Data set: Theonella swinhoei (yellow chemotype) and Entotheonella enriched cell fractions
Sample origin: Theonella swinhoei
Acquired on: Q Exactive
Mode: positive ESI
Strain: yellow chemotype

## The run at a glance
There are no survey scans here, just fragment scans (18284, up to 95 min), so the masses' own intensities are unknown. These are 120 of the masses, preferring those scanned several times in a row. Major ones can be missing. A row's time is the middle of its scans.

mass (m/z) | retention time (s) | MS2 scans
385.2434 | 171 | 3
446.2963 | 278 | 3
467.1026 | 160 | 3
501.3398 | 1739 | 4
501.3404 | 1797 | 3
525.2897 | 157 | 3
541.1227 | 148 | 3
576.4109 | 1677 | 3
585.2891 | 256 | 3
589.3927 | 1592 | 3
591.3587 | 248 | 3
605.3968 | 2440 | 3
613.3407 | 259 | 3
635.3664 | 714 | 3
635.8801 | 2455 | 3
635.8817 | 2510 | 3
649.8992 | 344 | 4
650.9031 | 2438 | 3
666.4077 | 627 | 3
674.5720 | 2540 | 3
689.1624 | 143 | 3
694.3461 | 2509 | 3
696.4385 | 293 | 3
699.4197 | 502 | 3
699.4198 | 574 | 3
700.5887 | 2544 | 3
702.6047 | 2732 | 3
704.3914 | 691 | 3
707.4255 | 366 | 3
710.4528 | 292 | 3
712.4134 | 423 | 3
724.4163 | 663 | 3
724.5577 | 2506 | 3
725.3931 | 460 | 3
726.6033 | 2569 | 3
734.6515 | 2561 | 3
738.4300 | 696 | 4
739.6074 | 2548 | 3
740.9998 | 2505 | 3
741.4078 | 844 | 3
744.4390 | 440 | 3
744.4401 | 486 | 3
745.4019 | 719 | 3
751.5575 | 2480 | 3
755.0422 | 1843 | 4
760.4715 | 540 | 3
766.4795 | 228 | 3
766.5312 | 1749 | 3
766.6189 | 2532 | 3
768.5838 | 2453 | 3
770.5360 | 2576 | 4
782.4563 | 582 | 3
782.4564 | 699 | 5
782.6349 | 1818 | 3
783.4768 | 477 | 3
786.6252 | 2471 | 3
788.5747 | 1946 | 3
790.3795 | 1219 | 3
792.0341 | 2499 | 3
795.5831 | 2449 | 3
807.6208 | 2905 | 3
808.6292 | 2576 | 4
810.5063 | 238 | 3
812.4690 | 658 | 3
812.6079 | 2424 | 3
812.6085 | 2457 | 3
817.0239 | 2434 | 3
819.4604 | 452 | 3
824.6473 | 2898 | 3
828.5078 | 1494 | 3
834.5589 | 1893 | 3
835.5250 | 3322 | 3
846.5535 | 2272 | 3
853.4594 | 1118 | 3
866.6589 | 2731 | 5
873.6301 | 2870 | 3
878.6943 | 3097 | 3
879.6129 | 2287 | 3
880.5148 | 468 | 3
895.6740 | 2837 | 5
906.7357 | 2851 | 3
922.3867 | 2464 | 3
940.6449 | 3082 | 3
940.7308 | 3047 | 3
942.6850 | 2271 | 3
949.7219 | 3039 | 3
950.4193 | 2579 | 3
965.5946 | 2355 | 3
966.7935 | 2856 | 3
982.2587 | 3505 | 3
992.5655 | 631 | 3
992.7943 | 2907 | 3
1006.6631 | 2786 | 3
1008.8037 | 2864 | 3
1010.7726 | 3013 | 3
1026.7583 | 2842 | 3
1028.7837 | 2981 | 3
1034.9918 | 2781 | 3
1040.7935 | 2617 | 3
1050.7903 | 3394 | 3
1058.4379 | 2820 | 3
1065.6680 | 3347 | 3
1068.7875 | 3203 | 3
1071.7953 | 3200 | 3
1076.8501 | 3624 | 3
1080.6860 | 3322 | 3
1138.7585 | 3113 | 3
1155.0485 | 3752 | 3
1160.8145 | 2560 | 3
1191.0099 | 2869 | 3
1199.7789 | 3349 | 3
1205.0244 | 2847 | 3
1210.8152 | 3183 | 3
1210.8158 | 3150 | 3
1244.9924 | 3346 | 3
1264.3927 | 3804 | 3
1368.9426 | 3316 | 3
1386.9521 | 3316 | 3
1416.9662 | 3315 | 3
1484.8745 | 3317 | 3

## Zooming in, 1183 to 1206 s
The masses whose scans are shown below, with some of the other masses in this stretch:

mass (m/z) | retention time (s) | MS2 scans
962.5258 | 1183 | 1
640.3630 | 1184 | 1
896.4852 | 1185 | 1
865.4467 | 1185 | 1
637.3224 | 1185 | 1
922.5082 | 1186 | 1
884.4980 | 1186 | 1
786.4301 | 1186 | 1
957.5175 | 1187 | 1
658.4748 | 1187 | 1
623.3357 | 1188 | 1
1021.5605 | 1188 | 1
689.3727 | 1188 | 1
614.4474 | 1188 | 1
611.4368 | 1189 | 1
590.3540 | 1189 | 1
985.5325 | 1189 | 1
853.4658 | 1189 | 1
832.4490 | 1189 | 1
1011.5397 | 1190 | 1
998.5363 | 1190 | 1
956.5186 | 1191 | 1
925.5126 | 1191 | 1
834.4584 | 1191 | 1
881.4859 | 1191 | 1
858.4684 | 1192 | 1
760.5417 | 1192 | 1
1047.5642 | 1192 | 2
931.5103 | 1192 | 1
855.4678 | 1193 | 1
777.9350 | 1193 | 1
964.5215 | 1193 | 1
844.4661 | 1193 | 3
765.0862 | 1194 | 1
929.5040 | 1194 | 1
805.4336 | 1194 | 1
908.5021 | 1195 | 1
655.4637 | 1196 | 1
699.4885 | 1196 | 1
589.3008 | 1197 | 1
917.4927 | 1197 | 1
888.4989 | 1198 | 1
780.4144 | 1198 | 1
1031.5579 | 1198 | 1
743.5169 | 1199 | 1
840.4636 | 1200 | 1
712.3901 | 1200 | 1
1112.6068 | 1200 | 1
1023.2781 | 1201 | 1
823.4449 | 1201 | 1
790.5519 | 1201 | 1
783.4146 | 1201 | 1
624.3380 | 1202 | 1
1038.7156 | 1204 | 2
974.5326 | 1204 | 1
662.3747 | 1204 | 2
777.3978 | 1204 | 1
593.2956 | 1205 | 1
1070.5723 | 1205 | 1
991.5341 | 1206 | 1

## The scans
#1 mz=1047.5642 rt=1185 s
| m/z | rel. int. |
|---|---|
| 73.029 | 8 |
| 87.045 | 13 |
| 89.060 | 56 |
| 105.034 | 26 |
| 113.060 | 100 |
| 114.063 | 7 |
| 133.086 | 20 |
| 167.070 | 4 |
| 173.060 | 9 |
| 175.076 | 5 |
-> Fragments with one fitting formula: 89.060 C4H9O2+, 87.045 C4H7O2+, 73.029 C3H5O2+. No confident formula. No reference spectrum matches.

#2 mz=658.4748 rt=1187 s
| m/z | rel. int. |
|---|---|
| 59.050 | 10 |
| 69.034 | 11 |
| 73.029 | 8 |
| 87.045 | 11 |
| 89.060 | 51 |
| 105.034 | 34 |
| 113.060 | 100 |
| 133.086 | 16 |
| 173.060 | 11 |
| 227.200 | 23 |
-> Best ion formula, uncertain: C32H68NO12+. (p = 0.68).
Possible structures for C32H64O12 [M+NH4]+ (probability):
- CCCCCCCCCCCC(=O)OCCOCCOCCOCCOCCOCCOCCOCCOCCOCCO: 29%
- not listed: 71%
Peak formulas, by exact mass:
- 227.200 = C14H27O2+
- 113.060 = C6H9O2+
- 105.034 = C7H5O+
- 89.060 = C4H9O2+
- 87.045 = C4H7O2+
- 73.029 = C3H5O2+
- 69.034 = C4H5O+
- 59.050 = C3H7O+

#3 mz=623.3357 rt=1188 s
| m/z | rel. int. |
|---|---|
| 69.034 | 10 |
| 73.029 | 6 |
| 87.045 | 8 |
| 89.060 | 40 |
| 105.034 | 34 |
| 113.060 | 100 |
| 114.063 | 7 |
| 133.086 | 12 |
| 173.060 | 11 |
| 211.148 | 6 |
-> Fragments with one fitting formula: 89.060 C4H9O2+, 87.045 C4H7O2+, 73.029 C3H5O2+. No confident formula. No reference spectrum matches.

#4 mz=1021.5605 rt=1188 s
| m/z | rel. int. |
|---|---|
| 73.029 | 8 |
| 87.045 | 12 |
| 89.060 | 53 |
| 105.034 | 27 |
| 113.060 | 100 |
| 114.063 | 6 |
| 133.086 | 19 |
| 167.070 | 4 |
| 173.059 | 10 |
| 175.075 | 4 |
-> Fragments with one fitting formula: 89.060 C4H9O2+, 87.045 C4H7O2+, 73.029 C3H5O2+. No confident formula. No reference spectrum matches.

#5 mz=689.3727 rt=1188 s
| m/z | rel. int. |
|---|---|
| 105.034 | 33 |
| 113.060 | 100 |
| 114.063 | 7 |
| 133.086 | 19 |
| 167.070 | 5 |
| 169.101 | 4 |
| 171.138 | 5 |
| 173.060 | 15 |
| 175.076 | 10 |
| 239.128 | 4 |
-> Ranked ion formulas (unconfirmed): C34H57O14+, score 0.16. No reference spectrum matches.

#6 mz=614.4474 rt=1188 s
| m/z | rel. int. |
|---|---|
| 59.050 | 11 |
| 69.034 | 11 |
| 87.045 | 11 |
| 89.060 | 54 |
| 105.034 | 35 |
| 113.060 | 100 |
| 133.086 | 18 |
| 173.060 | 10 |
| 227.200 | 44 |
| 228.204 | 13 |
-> Tentatively CCCCCCCCCCCC(=O)OCCOCCOCCOCCOCCOCCOCCOCCOCCO or a related isomer (C30H60O11, [M+NH4]+). (p = 0.50).
Possible structures for C30H60O11 [M+NH4]+ (probability):
- CCCCCCCCCCCC(=O)OCCOCCOCCOCCOCCOCCOCCOCCOCCO: 24%
- not listed: 76%
Peak formulas, by exact mass:
- 227.200 = C14H27O2+
- 113.060 = C6H9O2+
- 105.034 = C7H5O+
- 89.060 = C4H9O2+
- 87.045 = C4H7O2+
- 69.034 = C4H5O+
- 59.050 = C3H7O+

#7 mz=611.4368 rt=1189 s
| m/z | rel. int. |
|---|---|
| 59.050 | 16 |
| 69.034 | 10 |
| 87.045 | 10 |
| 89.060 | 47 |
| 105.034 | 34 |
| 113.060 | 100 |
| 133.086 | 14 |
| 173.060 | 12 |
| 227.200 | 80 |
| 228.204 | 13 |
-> Best ion formula, uncertain: C31H63O11+. (p = 0.75).
Peak formulas, by exact mass:
- 227.200 = C14H27O2+
- 113.060 = C6H9O2+
- 105.034 = C7H5O+
- 89.060 = C4H9O2+
- 87.045 = C4H7O2+
- 69.034 = C4H5O+
- 59.050 = C3H7O+

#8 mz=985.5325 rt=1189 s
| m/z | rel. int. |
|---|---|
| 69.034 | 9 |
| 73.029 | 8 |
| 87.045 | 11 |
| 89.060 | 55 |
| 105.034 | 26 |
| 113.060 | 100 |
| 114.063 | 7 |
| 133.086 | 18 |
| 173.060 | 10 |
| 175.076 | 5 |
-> Fragments with one fitting formula: 89.060 C4H9O2+, 87.045 C4H7O2+, 73.029 C3H5O2+. No confident formula. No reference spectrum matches.

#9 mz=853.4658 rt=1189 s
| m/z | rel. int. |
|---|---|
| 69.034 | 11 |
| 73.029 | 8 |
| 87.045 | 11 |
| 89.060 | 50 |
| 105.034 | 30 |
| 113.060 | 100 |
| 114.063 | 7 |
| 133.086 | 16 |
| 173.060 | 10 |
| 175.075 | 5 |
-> Fragments with one fitting formula: 89.060 C4H9O2+, 87.045 C4H7O2+, 73.029 C3H5O2+. No confident formula. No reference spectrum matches.

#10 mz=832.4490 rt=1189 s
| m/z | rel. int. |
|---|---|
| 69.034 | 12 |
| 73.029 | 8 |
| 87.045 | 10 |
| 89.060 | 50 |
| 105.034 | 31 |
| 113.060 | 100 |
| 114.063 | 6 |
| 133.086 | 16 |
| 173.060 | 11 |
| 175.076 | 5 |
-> Fragments with one fitting formula: 89.060 C4H9O2+, 87.045 C4H7O2+, 73.029 C3H5O2+. No confident formula. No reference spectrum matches.

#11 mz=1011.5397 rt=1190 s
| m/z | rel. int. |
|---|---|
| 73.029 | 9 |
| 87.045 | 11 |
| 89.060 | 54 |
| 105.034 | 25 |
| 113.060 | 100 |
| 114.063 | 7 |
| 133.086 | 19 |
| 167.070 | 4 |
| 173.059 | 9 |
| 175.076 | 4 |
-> Fragments with one fitting formula: 89.060 C4H9O2+, 87.045 C4H7O2+, 73.029 C3H5O2+. No confident formula. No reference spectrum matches.

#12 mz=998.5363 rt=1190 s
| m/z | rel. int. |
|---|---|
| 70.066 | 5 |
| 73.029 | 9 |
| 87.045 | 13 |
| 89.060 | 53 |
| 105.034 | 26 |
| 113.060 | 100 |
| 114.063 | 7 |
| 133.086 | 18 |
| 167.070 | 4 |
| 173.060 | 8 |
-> Fragments with one fitting formula: 89.060 C4H9O2+, 87.045 C4H7O2+, 73.029 C3H5O2+. No confident formula. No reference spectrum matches.

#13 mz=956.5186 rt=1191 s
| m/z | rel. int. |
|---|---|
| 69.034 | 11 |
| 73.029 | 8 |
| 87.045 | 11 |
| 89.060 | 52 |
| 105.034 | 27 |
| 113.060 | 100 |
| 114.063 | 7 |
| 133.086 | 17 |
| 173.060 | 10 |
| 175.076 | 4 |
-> Best ion formula, uncertain: C48H78NO18+. (p = 0.82).
Peak formulas, by exact mass:
- 175.076 = C11H11O2+
- 113.060 = C6H9O2+
- 105.034 = C7H5O+
- 89.060 = C4H9O2+
- 87.045 = C4H7O2+
- 73.029 = C3H5O2+
- 69.034 = C4H5O+

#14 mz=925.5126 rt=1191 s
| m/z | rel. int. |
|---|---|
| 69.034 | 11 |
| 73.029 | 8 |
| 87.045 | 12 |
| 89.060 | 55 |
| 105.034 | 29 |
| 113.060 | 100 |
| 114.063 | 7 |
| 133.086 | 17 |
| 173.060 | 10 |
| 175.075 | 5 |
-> Fragments with one fitting formula: 89.060 C4H9O2+, 87.045 C4H7O2+, 73.029 C3H5O2+. No confident formula. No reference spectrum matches.

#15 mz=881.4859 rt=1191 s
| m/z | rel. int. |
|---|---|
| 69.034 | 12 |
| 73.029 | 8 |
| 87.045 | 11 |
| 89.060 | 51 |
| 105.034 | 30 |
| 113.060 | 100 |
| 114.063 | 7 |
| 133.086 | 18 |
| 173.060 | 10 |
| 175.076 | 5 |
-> Fragments with one fitting formula: 89.060 C4H9O2+, 87.045 C4H7O2+, 73.029 C3H5O2+. No confident formula. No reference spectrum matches.

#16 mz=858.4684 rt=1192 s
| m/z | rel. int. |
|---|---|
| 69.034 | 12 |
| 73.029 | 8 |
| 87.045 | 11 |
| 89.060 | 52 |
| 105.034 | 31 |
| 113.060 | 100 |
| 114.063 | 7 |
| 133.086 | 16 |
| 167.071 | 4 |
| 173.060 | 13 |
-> Fragments with one fitting formula: 89.060 C4H9O2+, 87.045 C4H7O2+, 73.029 C3H5O2+. No confident formula. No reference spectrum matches.

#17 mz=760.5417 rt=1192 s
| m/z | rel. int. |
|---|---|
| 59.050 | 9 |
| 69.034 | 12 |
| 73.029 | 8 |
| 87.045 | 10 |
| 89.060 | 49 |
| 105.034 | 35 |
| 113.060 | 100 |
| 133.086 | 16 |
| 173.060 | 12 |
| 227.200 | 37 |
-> C37H78NO14+; most likely C37H74O14 as [M+NH4]+. No structure assigned. (p = 0.83).
Possible structures for C37H74O14 [M+NH4]+ (probability):
- CCCCCCCCCCCC(=O)OCCOCCOCCOCCOCCOCCOCCOCCOCCOCCOCCOCCOC: 47%
- not listed: 53%
Peak formulas, by exact mass:
- 227.200 = C14H27O2+
- 113.060 = C6H9O2+
- 105.034 = C7H5O+
- 89.060 = C4H9O2+
- 87.045 = C4H7O2+
- 73.029 = C3H5O2+
- 69.034 = C4H5O+
- 59.050 = C3H7O+

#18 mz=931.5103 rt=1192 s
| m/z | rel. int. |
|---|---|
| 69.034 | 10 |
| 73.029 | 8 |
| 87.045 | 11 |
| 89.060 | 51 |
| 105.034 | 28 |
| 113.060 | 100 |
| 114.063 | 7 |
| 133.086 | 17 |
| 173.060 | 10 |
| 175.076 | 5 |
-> Fragments with one fitting formula: 89.060 C4H9O2+, 87.045 C4H7O2+, 73.029 C3H5O2+. No confident formula. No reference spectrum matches.

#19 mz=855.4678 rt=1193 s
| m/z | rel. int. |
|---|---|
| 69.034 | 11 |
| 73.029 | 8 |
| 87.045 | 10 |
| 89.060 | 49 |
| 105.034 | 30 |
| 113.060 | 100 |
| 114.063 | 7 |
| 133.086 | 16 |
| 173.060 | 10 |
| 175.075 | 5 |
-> Fragments with one fitting formula: 89.060 C4H9O2+, 87.045 C4H7O2+, 73.029 C3H5O2+. No confident formula. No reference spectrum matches.

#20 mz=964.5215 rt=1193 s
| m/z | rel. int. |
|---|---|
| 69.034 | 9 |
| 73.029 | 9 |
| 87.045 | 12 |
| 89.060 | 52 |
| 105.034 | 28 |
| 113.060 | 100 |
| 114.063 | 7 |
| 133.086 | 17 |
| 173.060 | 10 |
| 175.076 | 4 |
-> Fragments with one fitting formula: 89.060 C4H9O2+, 87.045 C4H7O2+, 73.029 C3H5O2+. No confident formula. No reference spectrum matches.

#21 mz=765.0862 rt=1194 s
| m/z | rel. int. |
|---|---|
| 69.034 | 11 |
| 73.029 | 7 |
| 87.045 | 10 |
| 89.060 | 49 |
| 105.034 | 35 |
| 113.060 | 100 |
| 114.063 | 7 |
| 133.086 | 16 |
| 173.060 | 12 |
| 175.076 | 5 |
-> Fragments with one fitting formula: 89.060 C4H9O2+, 87.045 C4H7O2+, 73.029 C3H5O2+. No confident formula. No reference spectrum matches.

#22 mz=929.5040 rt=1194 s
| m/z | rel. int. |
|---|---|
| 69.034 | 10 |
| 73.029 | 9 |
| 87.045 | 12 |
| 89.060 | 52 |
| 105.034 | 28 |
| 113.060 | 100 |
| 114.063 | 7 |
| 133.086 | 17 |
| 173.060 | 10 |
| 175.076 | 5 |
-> Fragments with one fitting formula: 89.060 C4H9O2+, 87.045 C4H7O2+, 73.029 C3H5O2+. No confident formula. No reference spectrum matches.

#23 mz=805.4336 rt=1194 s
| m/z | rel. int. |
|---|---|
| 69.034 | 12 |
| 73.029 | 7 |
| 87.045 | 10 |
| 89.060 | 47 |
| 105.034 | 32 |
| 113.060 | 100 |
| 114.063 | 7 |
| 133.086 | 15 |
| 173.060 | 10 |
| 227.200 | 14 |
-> Fragments with one fitting formula: 89.060 C4H9O2+, 87.045 C4H7O2+, 73.029 C3H5O2+. No confident formula. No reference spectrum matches.

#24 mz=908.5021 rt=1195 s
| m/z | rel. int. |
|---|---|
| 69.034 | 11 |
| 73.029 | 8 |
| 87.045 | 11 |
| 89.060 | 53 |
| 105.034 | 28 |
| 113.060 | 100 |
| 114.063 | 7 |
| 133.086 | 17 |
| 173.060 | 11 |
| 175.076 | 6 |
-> Best ion formula, uncertain: C47H74NO16+. (p = 0.72).
Peak formulas, by exact mass:
- 175.076 = C11H11O2+
- 113.060 = C6H9O2+
- 105.034 = C7H5O+
- 89.060 = C4H9O2+
- 87.045 = C4H7O2+
- 73.029 = C3H5O2+
- 69.034 = C4H5O+

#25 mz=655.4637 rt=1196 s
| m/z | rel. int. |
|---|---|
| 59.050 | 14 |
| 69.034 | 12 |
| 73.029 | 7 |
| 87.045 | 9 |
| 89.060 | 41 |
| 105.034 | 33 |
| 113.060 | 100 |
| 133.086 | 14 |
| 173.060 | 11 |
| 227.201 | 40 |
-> Best ion formula, uncertain: C33H67O12+. This ion alone may not settle the call. (p = 0.68).
Peak formulas, by exact mass:
- 227.201 = C14H27O2+
- 113.060 = C6H9O2+
- 105.034 = C7H5O+
- 89.060 = C4H9O2+
- 87.045 = C4H7O2+
- 73.029 = C3H5O2+
- 69.034 = C4H5O+
- 59.050 = C3H7O+

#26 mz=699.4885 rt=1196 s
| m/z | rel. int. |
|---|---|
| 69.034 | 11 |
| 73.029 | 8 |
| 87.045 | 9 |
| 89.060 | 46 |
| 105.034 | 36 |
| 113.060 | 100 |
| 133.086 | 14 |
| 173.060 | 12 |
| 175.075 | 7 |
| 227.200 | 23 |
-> Likely CCCCCCCCCCCC(=O)OCCOCCOCCOCCOCCOCCOCCOCCOCCOCCOCCOC or a close isomer (C35H70O13, [M+H]+). (p = 0.71).
Peak formulas, by exact mass:
- 227.200 = C14H27O2+
- 175.075 = C11H11O2+
- 113.060 = C6H9O2+
- 105.034 = C7H5O+
- 89.060 = C4H9O2+
- 87.045 = C4H7O2+
- 73.029 = C3H5O2+
- 69.034 = C4H5O+

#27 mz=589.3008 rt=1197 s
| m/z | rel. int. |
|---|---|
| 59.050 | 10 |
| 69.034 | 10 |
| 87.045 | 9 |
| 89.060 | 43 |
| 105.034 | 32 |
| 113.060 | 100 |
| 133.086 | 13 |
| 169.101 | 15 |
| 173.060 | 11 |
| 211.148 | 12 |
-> Fragments with one fitting formula: 89.060 C4H9O2+, 87.045 C4H7O2+, 59.050 C3H7O+. Ranked ion formulas (unconfirmed): C32H45O10+, score 0.30. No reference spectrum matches.

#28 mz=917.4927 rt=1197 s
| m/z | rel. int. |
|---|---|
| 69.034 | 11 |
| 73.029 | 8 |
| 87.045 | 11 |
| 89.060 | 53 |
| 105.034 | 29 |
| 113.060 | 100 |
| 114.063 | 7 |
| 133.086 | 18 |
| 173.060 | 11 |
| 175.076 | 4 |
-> Fragments with one fitting formula: 89.060 C4H9O2+, 87.045 C4H7O2+, 73.029 C3H5O2+. No confident formula. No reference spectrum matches.

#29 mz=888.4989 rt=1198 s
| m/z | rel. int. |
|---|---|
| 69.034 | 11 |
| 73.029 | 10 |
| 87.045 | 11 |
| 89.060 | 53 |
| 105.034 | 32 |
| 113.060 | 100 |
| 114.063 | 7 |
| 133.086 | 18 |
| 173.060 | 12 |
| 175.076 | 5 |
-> Fragments with one fitting formula: 89.060 C4H9O2+, 87.045 C4H7O2+, 73.029 C3H5O2+. No confident formula. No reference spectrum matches.

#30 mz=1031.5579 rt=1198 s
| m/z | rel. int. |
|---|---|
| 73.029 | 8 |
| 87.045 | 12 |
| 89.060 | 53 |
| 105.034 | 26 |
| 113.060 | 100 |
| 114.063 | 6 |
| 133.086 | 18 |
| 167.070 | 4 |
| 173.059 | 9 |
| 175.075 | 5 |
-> Fragments with one fitting formula: 89.060 C4H9O2+, 87.045 C4H7O2+, 73.029 C3H5O2+. No confident formula. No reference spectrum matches.

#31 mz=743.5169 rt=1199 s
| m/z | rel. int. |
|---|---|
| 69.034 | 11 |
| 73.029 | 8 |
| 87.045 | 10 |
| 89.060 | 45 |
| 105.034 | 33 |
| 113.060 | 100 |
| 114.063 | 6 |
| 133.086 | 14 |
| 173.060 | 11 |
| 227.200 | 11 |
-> Best ion formula, uncertain: C37H75O14+. (p = 0.56).
Possible structures for C37H74O14 [M+H]+ (probability):
- CCCCCCCCCCCC(=O)OCCOCCOCCOCCOCCOCCOCCOCCOCCOCCOCCOCCOC: 39%
- not listed: 61%
Peak formulas, by exact mass:
- 227.200 = C14H27O2+
- 113.060 = C6H9O2+
- 105.034 = C7H5O+
- 89.060 = C4H9O2+
- 87.045 = C4H7O2+
- 73.029 = C3H5O2+
- 69.034 = C4H5O+

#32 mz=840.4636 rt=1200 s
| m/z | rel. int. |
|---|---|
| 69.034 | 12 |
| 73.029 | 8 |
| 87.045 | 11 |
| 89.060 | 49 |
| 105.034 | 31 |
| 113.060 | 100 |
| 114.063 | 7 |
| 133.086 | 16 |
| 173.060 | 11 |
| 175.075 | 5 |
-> Fragments with one fitting formula: 89.060 C4H9O2+, 87.045 C4H7O2+, 73.029 C3H5O2+. No confident formula. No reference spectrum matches.

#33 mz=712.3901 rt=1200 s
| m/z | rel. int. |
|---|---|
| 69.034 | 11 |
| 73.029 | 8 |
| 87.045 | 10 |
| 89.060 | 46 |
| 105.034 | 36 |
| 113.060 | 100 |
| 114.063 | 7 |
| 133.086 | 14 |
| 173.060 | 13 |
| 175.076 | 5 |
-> Fragments with one fitting formula: 89.060 C4H9O2+, 87.045 C4H7O2+, 73.029 C3H5O2+. Ranked ion formulas (unconfirmed): C36H58NO13+, score 0.29. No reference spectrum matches.

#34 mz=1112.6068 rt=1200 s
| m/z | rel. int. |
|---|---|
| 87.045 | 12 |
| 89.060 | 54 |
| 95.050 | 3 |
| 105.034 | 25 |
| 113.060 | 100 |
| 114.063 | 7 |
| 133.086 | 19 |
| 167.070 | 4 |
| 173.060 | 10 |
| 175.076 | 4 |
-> Fragments with one fitting formula: 89.060 C4H9O2+, 87.045 C4H7O2+. No confident formula. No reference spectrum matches.

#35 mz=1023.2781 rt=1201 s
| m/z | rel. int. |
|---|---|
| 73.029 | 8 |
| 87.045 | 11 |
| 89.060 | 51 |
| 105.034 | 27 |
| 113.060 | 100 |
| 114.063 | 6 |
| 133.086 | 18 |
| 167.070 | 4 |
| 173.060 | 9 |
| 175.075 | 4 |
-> Fragments with one fitting formula: 89.060 C4H9O2+, 87.045 C4H7O2+, 73.029 C3H5O2+. No confident formula. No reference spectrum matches.

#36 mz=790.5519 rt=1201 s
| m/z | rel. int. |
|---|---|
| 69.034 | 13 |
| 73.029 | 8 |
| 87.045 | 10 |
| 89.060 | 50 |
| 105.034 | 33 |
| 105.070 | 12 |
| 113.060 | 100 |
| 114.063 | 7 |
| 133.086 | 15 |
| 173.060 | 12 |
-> Best ion formula, uncertain: C38H80NO15+. (p = 0.68).
Possible structures for C38H76O15 [M+NH4]+ (probability):
- CCCCCCCCCCCC(=O)OCCOCCOCCOCCOCCOCCOCCOCCOCCOCCOCCOCCOCCO: 41%
- not listed: 59%
Peak formulas, by exact mass:
- 113.060 = C6H9O2+
- 105.070 = C8H9+
- 105.034 = C7H5O+
- 89.060 = C4H9O2+
- 87.045 = C4H7O2+
- 73.029 = C3H5O2+
- 69.034 = C4H5O+

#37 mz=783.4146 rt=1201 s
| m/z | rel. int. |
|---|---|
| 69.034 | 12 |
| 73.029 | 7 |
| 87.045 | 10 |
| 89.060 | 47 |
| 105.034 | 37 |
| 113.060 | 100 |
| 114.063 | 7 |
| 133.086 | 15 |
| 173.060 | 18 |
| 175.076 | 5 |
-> Fragments with one fitting formula: 89.060 C4H9O2+, 87.045 C4H7O2+, 73.029 C3H5O2+. No confident formula. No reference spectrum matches.

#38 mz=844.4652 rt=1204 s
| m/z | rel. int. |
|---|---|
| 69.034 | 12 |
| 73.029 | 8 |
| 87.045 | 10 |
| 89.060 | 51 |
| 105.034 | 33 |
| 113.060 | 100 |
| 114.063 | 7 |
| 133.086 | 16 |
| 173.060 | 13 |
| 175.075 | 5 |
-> Fragments with one fitting formula: 89.060 C4H9O2+, 87.045 C4H7O2+, 73.029 C3H5O2+. No confident formula. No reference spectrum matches.

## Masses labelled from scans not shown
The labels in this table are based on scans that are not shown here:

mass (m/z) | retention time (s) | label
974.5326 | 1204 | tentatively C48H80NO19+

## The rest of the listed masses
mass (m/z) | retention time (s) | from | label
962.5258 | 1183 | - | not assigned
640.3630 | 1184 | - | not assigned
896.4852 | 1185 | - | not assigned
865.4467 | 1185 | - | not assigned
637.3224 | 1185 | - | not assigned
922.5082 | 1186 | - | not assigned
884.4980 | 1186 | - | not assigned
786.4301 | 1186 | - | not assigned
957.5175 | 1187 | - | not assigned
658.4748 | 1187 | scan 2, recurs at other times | tentatively C32H68NO12+ (perhaps background, or a peak's tail)
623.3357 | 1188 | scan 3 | not assigned
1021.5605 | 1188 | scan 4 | not assigned
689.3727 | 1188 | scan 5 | not assigned
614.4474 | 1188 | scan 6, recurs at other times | tentatively CCCCCCCCCCCC(=O)OCCOCCOCCOCCOCCOCCOCCOCCOCCO or an isomer, C30H60O11 [M+NH4]+, usually a lab contaminant (perhaps background, or a peak's tail)
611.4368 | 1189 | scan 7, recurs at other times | tentatively C31H63O11+ (perhaps background, or a peak's tail)
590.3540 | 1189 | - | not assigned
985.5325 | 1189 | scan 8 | not assigned
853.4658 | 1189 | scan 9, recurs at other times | not assigned (perhaps background, or a peak's tail)
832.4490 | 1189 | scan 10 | not assigned
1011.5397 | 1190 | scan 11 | not assigned
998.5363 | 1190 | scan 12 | not assigned
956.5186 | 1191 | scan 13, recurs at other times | tentatively C48H78NO18+ (perhaps background, or a peak's tail)
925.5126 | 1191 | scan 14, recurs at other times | not assigned (perhaps background, or a peak's tail)
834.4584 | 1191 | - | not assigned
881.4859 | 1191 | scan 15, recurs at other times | not assigned (perhaps background, or a peak's tail)
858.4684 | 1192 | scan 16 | not assigned
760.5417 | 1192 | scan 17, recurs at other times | probably C37H74O14 [M+NH4]+ (perhaps background, or a peak's tail)
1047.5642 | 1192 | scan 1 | not assigned
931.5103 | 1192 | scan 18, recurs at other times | not assigned (perhaps background, or a peak's tail)
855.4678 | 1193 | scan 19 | not assigned
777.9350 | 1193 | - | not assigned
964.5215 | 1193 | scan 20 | not assigned
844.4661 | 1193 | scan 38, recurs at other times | not assigned (perhaps background, or a peak's tail)
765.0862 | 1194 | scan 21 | not assigned
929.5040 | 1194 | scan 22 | not assigned
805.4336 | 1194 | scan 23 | not assigned
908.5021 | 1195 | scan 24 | tentatively C47H74NO16+
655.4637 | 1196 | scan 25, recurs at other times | tentatively C33H67O12+ (perhaps background, or a peak's tail)
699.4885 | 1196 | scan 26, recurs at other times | likely CCCCCCCCCCCC(=O)OCCOCCOCCOCCOCCOCCOCCOCCOCCOCCOCCOC or an isomer, C35H70O13 [M+H]+, usually a lab contaminant (perhaps background, or a peak's tail)
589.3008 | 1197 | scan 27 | not assigned
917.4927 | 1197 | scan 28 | not assigned
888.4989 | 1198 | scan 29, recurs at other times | not assigned (perhaps background, or a peak's tail)
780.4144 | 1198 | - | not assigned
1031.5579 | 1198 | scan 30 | not assigned
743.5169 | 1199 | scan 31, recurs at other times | tentatively C37H75O14+ (perhaps background, or a peak's tail)
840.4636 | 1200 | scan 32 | not assigned
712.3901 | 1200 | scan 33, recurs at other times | not assigned (perhaps background, or a peak's tail)
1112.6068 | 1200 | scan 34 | not assigned
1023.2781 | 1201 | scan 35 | not assigned
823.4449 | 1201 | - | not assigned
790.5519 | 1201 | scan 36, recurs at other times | tentatively C38H80NO15+ (perhaps background, or a peak's tail)
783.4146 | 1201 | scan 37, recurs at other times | not assigned (perhaps background, or a peak's tail)
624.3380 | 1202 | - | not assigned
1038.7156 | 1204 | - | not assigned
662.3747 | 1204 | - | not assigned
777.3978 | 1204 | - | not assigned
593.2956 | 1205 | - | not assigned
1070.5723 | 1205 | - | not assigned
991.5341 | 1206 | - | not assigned